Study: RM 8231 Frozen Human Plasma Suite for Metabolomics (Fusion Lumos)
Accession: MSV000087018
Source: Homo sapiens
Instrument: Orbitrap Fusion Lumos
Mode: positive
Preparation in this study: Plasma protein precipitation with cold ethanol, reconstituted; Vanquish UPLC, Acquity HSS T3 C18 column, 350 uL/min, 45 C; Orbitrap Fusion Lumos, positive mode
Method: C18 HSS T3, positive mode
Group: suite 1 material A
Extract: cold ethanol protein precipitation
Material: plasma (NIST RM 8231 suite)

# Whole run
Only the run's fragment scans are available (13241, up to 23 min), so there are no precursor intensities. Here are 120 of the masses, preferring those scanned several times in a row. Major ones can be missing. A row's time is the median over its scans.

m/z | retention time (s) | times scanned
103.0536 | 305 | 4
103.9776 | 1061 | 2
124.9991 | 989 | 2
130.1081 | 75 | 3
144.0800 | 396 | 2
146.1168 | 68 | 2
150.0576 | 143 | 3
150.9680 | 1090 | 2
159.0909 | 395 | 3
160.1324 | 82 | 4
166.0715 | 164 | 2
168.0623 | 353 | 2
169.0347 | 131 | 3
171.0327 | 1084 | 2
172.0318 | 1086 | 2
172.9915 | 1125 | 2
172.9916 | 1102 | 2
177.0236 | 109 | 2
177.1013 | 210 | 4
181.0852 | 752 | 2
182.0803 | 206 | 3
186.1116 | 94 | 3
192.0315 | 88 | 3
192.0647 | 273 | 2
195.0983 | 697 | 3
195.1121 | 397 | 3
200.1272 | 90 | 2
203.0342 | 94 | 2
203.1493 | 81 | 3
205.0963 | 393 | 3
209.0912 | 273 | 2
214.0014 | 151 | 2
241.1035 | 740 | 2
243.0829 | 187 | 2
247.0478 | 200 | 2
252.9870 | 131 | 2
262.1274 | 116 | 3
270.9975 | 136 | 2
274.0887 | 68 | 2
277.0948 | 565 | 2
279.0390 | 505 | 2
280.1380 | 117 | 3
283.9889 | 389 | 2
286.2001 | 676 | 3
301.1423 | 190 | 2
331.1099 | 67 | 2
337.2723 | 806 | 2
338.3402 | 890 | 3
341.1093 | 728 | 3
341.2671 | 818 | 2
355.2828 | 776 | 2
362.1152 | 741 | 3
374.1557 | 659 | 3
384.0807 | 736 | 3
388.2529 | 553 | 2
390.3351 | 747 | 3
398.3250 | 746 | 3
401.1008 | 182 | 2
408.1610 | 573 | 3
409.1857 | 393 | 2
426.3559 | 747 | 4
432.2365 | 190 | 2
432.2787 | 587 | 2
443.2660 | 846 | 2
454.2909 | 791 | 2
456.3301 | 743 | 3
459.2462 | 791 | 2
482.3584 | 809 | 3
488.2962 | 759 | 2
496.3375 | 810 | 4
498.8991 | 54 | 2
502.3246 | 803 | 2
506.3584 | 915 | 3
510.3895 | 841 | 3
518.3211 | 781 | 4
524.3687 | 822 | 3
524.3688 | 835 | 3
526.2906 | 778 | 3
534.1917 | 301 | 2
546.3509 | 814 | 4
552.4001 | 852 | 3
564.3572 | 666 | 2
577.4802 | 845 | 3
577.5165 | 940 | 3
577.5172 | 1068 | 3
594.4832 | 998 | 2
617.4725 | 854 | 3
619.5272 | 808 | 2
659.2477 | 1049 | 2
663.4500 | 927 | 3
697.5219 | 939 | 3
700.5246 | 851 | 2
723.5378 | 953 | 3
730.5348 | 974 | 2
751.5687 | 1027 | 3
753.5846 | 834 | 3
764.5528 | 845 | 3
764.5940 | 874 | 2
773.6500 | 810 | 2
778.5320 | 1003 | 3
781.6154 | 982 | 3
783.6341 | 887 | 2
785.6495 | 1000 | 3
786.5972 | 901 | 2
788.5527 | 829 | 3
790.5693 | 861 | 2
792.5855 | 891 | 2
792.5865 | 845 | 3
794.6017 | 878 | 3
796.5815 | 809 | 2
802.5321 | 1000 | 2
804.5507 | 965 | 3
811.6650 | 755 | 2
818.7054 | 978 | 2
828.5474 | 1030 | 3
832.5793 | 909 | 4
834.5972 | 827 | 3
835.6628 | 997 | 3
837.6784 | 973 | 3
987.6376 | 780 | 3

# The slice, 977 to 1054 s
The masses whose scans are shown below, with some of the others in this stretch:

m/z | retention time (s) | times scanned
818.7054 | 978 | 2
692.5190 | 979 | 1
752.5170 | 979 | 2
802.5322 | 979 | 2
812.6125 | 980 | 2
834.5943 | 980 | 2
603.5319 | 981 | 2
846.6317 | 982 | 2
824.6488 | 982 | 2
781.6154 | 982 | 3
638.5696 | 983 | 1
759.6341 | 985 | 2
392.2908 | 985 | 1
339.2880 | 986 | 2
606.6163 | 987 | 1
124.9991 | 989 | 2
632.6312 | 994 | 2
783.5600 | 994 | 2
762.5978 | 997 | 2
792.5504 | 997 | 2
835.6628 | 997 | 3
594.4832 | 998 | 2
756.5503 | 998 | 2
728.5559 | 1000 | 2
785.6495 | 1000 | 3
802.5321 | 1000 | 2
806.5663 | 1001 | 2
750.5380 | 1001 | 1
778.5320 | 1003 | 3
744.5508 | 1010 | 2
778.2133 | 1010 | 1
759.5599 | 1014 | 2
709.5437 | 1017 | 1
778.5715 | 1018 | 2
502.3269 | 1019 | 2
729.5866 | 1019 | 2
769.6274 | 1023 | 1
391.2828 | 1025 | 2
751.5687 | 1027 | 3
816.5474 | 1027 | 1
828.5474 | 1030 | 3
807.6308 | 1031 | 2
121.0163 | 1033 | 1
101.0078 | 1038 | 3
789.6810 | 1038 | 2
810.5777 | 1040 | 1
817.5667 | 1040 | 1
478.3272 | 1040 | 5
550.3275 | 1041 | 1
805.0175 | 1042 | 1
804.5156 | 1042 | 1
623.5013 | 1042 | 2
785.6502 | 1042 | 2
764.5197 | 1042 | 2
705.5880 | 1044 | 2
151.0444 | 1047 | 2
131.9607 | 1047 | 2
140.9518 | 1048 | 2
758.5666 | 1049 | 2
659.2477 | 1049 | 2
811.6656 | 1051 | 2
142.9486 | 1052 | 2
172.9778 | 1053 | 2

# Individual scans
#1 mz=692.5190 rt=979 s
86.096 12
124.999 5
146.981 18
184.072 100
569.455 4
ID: [M+H]+ of PC 29:0, C37H74NO8P.
Peak assignments:
184.072 C5H15NO4P+
124.999 C2H6O4P+
86.096 C5H12N+

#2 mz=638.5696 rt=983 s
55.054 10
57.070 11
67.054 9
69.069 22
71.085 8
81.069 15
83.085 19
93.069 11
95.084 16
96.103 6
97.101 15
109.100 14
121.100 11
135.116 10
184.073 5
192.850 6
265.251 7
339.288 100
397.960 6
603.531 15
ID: Level 3: DG 18:1_18:1 | C39H72O5 | [M+NH4]+.
Peak assignments:
603.531 C39H71O4+ (loss of H2O + NH3)
265.251 C18H33O+
135.116 C10H15+
121.100 C9H13+
109.100 C8H13+
97.101 C7H13+
95.084 C7H11+
93.069 C7H9+
83.085 C6H11+
81.069 C6H9+
71.085 C5H11+
69.069 C5H9+
67.054 C5H7+
57.070 C4H9+
55.054 C4H7+

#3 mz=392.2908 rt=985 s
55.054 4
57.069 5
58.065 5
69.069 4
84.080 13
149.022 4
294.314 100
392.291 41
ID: Composition C20H43NO4P+; not identified further.
Peak assignments:
392.291 precursor
294.314 C20H40N+ (loss of H3PO4)
84.080 C5H10N+
69.069 C5H9+
58.065 C3H8N+
57.069 C4H9+
55.054 C4H7+

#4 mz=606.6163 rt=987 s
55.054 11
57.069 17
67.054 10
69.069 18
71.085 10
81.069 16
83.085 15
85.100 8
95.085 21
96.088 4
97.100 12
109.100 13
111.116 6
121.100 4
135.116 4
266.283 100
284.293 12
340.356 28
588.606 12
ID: Composition C40H80NO2+; not identified further.
Peak assignments:
340.356 C22H46NO+
284.293 C18H38NO+
266.283 C18H36N+
135.116 C10H15+
121.100 C9H13+
111.116 C8H15+
109.100 C8H13+
97.100 C7H13+
95.085 C7H11+
85.100 C6H13+
83.085 C6H11+
81.069 C6H9+
71.085 C5H11+
69.069 C5H9+
67.054 C5H7+
57.069 C4H9+
55.054 C4H7+

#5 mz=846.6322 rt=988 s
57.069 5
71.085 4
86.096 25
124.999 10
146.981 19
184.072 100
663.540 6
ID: Composition C48H90NNaO7P+; not identified further. Class: Glycerophospholipids. This ion alone may not settle the call.
Peak assignments:
663.540 C39H77NaO4P+
146.981 C2H5NaO4P+
86.096 C5H12N+
71.085 C5H11+
57.069 C4H9+

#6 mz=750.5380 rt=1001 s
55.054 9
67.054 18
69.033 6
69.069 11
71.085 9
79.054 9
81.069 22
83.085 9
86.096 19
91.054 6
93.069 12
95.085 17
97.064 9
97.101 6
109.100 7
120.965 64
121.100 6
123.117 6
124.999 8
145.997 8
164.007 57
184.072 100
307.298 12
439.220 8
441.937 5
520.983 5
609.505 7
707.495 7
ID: Composition C41H78NNaO7P+; not identified further. Class: Glycerophospholipids.
Peak assignments:
707.495 C39H73NaO7P+ (loss of C2H5N)
439.220 C21H37NaO6P+
307.298 C21H39O+
164.007 C2H8NNaO4P+
145.997 C2H6NNaO3P+
123.117 C9H15+
121.100 C9H13+
109.100 C8H13+
97.101 C7H13+
97.064 C6H9O+
95.085 C7H11+
93.069 C7H9+
91.054 C7H7+
86.096 C5H12N+
83.085 C6H11+
81.069 C6H9+
79.054 C6H7+
71.085 C5H11+
69.069 C5H9+
69.033 C4H5O+
67.054 C5H7+
55.054 C4H7+

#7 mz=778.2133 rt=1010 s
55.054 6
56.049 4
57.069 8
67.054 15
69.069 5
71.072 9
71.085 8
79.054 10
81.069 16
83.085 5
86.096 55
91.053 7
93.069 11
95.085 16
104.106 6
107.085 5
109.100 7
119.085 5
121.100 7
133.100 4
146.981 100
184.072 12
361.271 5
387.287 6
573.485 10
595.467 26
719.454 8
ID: Small ions: 121.100 C9H13+, 109.100 C8H13+, 104.106 C5H14NO+, 95.085 C7H11+, 93.069 C7H9+, 91.053 C7H7+, 86.096 C5H12N+, 83.085 C6H11+, 81.069 C6H9+, 79.054 C6H7+, 71.085 C5H11+, 67.054 C5H7+, 57.069 C4H9+, 55.054 C4H7+.

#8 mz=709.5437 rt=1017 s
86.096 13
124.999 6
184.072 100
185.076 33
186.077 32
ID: Small ions: 86.096 C5H12N+. Candidate ion formulas, none certain: C37H78N2O8P+ 0.10.

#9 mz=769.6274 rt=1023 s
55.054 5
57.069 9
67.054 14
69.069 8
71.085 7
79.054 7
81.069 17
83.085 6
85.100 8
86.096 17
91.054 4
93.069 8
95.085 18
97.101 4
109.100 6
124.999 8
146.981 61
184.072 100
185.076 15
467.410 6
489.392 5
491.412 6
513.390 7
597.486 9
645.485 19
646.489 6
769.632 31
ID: Small ions: 109.100 C8H13+, 95.085 C7H11+, 93.069 C7H9+, 86.096 C5H12N+, 85.100 C6H13+, 83.085 C6H11+, 81.069 C6H9+, 79.054 C6H7+, 71.085 C5H11+, 69.069 C5H9+, 67.054 C5H7+, 57.069 C4H9+, 55.054 C4H7+.

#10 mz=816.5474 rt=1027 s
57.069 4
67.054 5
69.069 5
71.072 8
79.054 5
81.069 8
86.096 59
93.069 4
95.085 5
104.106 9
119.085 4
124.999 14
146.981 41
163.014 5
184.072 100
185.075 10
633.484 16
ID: Composition C45H80NNaO8P+; not identified further. This ion alone may not settle the call.
Peak assignments:
633.484 C42H65O4+
146.981 C2H5NaO4P+
119.085 C9H11+
104.106 C5H14NO+
95.085 C7H11+
93.069 C7H9+
86.096 C5H12N+
81.069 C6H9+
79.054 C6H7+
69.069 C5H9+
67.054 C5H7+
57.069 C4H9+

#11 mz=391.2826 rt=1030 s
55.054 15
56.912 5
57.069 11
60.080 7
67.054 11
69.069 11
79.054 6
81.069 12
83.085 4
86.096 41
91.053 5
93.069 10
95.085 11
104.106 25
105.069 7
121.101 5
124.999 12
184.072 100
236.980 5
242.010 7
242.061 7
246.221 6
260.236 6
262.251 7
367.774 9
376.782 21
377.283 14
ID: Small ions: 105.069 C8H9+, 104.106 C5H14NO+, 95.085 C7H11+, 93.069 C7H9+, 91.053 C7H7+, 86.096 C5H12N+, 81.069 C6H9+, 79.054 C6H7+, 69.069 C5H9+, 67.054 C5H7+, 60.080 C3H10N+, 57.069 C4H9+, 55.054 C4H7+. Commonly read as 104.106 (choline), though other structures fit.

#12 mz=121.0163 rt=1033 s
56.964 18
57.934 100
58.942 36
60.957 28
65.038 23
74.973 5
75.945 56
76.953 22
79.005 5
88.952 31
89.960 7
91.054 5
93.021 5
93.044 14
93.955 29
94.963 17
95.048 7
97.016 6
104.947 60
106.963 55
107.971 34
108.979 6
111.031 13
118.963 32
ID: Reads as inorganic or metal-containing ion.

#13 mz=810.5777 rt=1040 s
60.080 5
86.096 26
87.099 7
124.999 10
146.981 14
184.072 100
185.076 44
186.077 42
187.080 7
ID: Small ions: 86.096 C5H12N+, 60.080 C3H10N+.

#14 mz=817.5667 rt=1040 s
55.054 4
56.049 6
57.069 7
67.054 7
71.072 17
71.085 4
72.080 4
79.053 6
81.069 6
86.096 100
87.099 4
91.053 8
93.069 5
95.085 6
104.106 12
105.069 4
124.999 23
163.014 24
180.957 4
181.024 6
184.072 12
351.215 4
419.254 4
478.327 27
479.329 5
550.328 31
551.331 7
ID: Small ions: 104.106 C5H14NO+, 95.085 C7H11+, 91.053 C7H7+, 86.096 C5H12N+, 81.069 C6H9+, 79.053 C6H7+, 67.054 C5H7+, 57.069 C4H9+, 56.049 C3H6N+.

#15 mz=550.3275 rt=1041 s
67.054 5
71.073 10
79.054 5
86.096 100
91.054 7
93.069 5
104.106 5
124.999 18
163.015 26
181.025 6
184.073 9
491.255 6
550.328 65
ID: Tentative composition C30H49NO6P+. Class: Glycerophospholipids.
Peak assignments:
550.328 precursor
184.073 C5H15NO4P+
181.025 C5H10O5P+
163.015 C5H8O4P+
124.999 C2H6O4P+
104.106 C5H14NO+
93.069 C7H9+
91.054 C7H7+
86.096 C5H12N+
79.054 C6H7+
67.054 C5H7+
Possible structures for C30H49NO6P [M]+ (probability):
CCC=CCC=CCC=CCC=CCC=CCC=CCCC(=O)OCC1COP(=O)(OCC[N+](C)(C)C)O1 (in silico), p=9%
something else, p=91%

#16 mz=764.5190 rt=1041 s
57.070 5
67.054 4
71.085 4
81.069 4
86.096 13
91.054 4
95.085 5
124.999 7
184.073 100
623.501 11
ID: Tentative composition C43H75NO8P+.
Peak assignments:
184.073 C5H15NO4P+
124.999 C2H6O4P+
95.085 C7H11+
91.054 C7H7+
86.096 C5H12N+
81.069 C6H9+
71.085 C5H11+
67.054 C5H7+
57.070 C4H9+

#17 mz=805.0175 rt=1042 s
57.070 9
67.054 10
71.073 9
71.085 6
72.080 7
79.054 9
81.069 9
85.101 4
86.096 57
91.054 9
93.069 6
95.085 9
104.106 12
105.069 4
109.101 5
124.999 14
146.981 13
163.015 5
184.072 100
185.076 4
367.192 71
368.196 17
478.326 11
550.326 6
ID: Small ions: 104.106 C5H14NO+, 95.085 C7H11+, 93.069 C7H9+, 91.054 C7H7+, 86.096 C5H12N+, 81.069 C6H9+, 79.054 C6H7+, 72.080 C4H10N+, 71.085 C5H11+, 67.054 C5H7+, 57.070 C4H9+.

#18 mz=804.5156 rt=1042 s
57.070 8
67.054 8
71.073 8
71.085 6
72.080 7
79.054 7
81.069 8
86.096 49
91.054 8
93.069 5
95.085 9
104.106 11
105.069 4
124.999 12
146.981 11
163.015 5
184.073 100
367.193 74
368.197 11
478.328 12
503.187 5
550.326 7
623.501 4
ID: Small ions: 104.106 C5H14NO+, 95.085 C7H11+, 91.054 C7H7+, 86.096 C5H12N+, 81.069 C6H9+, 79.054 C6H7+, 72.080 C4H10N+, 71.085 C5H11+, 67.054 C5H7+, 57.070 C4H9+.

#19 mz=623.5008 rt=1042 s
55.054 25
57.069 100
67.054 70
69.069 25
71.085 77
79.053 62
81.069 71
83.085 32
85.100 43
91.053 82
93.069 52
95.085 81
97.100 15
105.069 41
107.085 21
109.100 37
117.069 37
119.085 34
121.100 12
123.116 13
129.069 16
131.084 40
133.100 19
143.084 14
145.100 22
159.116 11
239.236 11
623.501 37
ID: Tentative composition C41H67O4+.
Peak assignments:
623.501 precursor
239.236 C16H31O+
159.116 C12H15+
145.100 C11H13+
143.084 C11H11+
133.100 C10H13+
131.084 C10H11+
129.069 C10H9+
123.116 C9H15+
121.100 C9H13+
119.085 C9H11+
117.069 C9H9+
109.100 C8H13+
107.085 C8H11+
105.069 C8H9+
97.100 C7H13+
95.085 C7H11+
93.069 C7H9+
91.053 C7H7+
85.100 C6H13+
83.085 C6H11+
81.069 C6H9+
79.053 C6H7+
71.085 C5H11+
69.069 C5H9+
67.054 C5H7+
57.069 C4H9+
55.054 C4H7+

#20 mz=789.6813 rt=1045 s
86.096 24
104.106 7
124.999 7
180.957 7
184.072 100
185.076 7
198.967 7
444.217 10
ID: Lipid: SM 40:0;O2 (C45H93N2O6P, [M+H]+).
Peak assignments:
184.072 C5H15NO4P+
124.999 C2H6O4P+
104.106 C5H14NO+
86.096 C5H12N+

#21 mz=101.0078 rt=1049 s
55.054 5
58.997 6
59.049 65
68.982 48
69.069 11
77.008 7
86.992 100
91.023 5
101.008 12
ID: Probably not a sample metabolite as such: magnesium adduct ion, MgC2H5O3+.

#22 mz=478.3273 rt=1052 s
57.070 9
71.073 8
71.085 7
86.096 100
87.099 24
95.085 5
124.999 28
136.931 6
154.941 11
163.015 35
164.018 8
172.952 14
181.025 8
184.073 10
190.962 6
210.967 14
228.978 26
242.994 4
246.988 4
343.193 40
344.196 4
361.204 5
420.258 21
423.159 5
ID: Composition C24H49NO6P+; not identified further.
Peak assignments:
184.073 C5H15NO4P+
181.025 C5H10O5P+
163.015 C5H8O4P+
124.999 C2H6O4P+
95.085 C7H11+
86.096 C5H12N+
71.085 C5H11+
57.070 C4H9+

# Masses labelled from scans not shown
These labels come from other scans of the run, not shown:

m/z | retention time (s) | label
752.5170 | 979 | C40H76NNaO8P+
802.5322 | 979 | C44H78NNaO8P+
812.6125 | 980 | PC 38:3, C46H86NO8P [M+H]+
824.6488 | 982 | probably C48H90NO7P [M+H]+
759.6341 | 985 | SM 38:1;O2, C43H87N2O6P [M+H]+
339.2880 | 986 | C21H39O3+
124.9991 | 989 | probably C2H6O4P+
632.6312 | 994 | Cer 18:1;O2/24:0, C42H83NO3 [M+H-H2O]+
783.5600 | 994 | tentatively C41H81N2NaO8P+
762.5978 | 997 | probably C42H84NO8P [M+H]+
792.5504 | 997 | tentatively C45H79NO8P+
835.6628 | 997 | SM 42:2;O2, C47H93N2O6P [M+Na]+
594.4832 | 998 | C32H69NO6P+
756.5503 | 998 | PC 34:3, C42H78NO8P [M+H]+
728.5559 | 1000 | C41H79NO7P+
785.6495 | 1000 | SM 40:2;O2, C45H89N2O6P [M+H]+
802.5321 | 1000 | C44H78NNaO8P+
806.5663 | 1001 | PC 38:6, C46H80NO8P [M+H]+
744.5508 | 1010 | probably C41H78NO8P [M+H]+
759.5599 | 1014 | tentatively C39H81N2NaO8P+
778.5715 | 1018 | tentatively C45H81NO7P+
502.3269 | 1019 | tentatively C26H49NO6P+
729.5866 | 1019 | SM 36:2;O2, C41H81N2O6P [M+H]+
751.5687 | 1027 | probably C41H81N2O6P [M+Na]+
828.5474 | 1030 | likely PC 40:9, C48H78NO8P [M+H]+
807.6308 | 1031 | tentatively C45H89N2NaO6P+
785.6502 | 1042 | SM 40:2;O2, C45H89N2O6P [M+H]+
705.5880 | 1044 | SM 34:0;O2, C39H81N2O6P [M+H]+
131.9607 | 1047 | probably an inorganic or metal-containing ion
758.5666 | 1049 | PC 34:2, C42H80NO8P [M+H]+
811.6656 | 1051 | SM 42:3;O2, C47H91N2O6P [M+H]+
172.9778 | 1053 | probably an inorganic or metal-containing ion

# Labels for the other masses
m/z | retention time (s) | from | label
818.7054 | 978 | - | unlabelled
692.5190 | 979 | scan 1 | PC 29:0, C37H74NO8P [M+H]+
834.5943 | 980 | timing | probably [M+Na]+ of the molecule that gives 812.6125 (PC 38:3)
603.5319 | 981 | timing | probably [M+H-H2O]+ of the molecule that gives 638.5696 (DG 18:1_18:1)
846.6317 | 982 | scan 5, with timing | probably [M+Na]+ of the molecule that gives 824.6488 (C48H90NO7P)
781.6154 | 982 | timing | probably [M+Na]+ of the molecule that gives 759.6341 (SM 38:1;O2)
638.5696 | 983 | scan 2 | DG 18:1_18:1, C39H72O5 [M+NH4]+
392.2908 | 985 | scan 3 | C20H43NO4P+
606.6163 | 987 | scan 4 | C40H80NO2+
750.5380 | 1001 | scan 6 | C41H78NNaO7P+
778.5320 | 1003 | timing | probably [M+Na]+ of the molecule that gives 756.5503 (PC 34:3)
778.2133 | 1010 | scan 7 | unlabelled
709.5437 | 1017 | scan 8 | unlabelled
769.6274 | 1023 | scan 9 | unlabelled
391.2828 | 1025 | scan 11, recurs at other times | unlabelled (perhaps background, or a peak's tail)
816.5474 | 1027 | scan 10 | probably C45H80NNaO8P+
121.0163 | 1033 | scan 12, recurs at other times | probably an inorganic or metal-containing ion (perhaps background, or a peak's tail)
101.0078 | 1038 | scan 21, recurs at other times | probably a magnesium adduct ion (perhaps background, or a peak's tail)
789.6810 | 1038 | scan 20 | SM 40:0;O2, C45H93N2O6P [M+H]+
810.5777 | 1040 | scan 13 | unlabelled
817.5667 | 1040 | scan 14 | unlabelled
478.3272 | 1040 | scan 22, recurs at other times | C24H49NO6P+ (perhaps background, or a peak's tail)
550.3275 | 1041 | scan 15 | tentatively C30H49NO6P+
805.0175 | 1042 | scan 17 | unlabelled
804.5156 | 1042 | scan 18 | unlabelled
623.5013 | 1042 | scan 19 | tentatively C41H67O4+
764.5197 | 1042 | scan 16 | tentatively C43H75NO8P+
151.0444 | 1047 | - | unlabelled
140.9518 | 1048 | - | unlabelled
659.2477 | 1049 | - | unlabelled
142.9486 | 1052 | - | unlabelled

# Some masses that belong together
- At 980 s, 2 masses probably come from one molecule, PC 38:3 (C46H86NO8P): 812.6125 [M+H]+ and 834.5943 [M+Na]+.
- At 982 s, 2 masses probably come from one molecule, C48H90NO7P: 824.6488 [M+H]+ and 846.6317 [M+Na]+.
- At 983 s, 2 masses probably come from one molecule, DG 18:1_18:1 (C39H72O5): 638.5696 [M+NH4]+ and 603.5319 [M+H-H2O]+.
- At 985 s, 2 masses probably come from one molecule, SM 38:1;O2 (C43H87N2O6P): 759.6341 [M+H]+ and 781.6154 [M+Na]+.
- At 998 s, 2 masses probably come from one molecule, PC 34:3 (C42H78NO8P): 756.5503 [M+H]+ and 778.5320 [M+Na]+.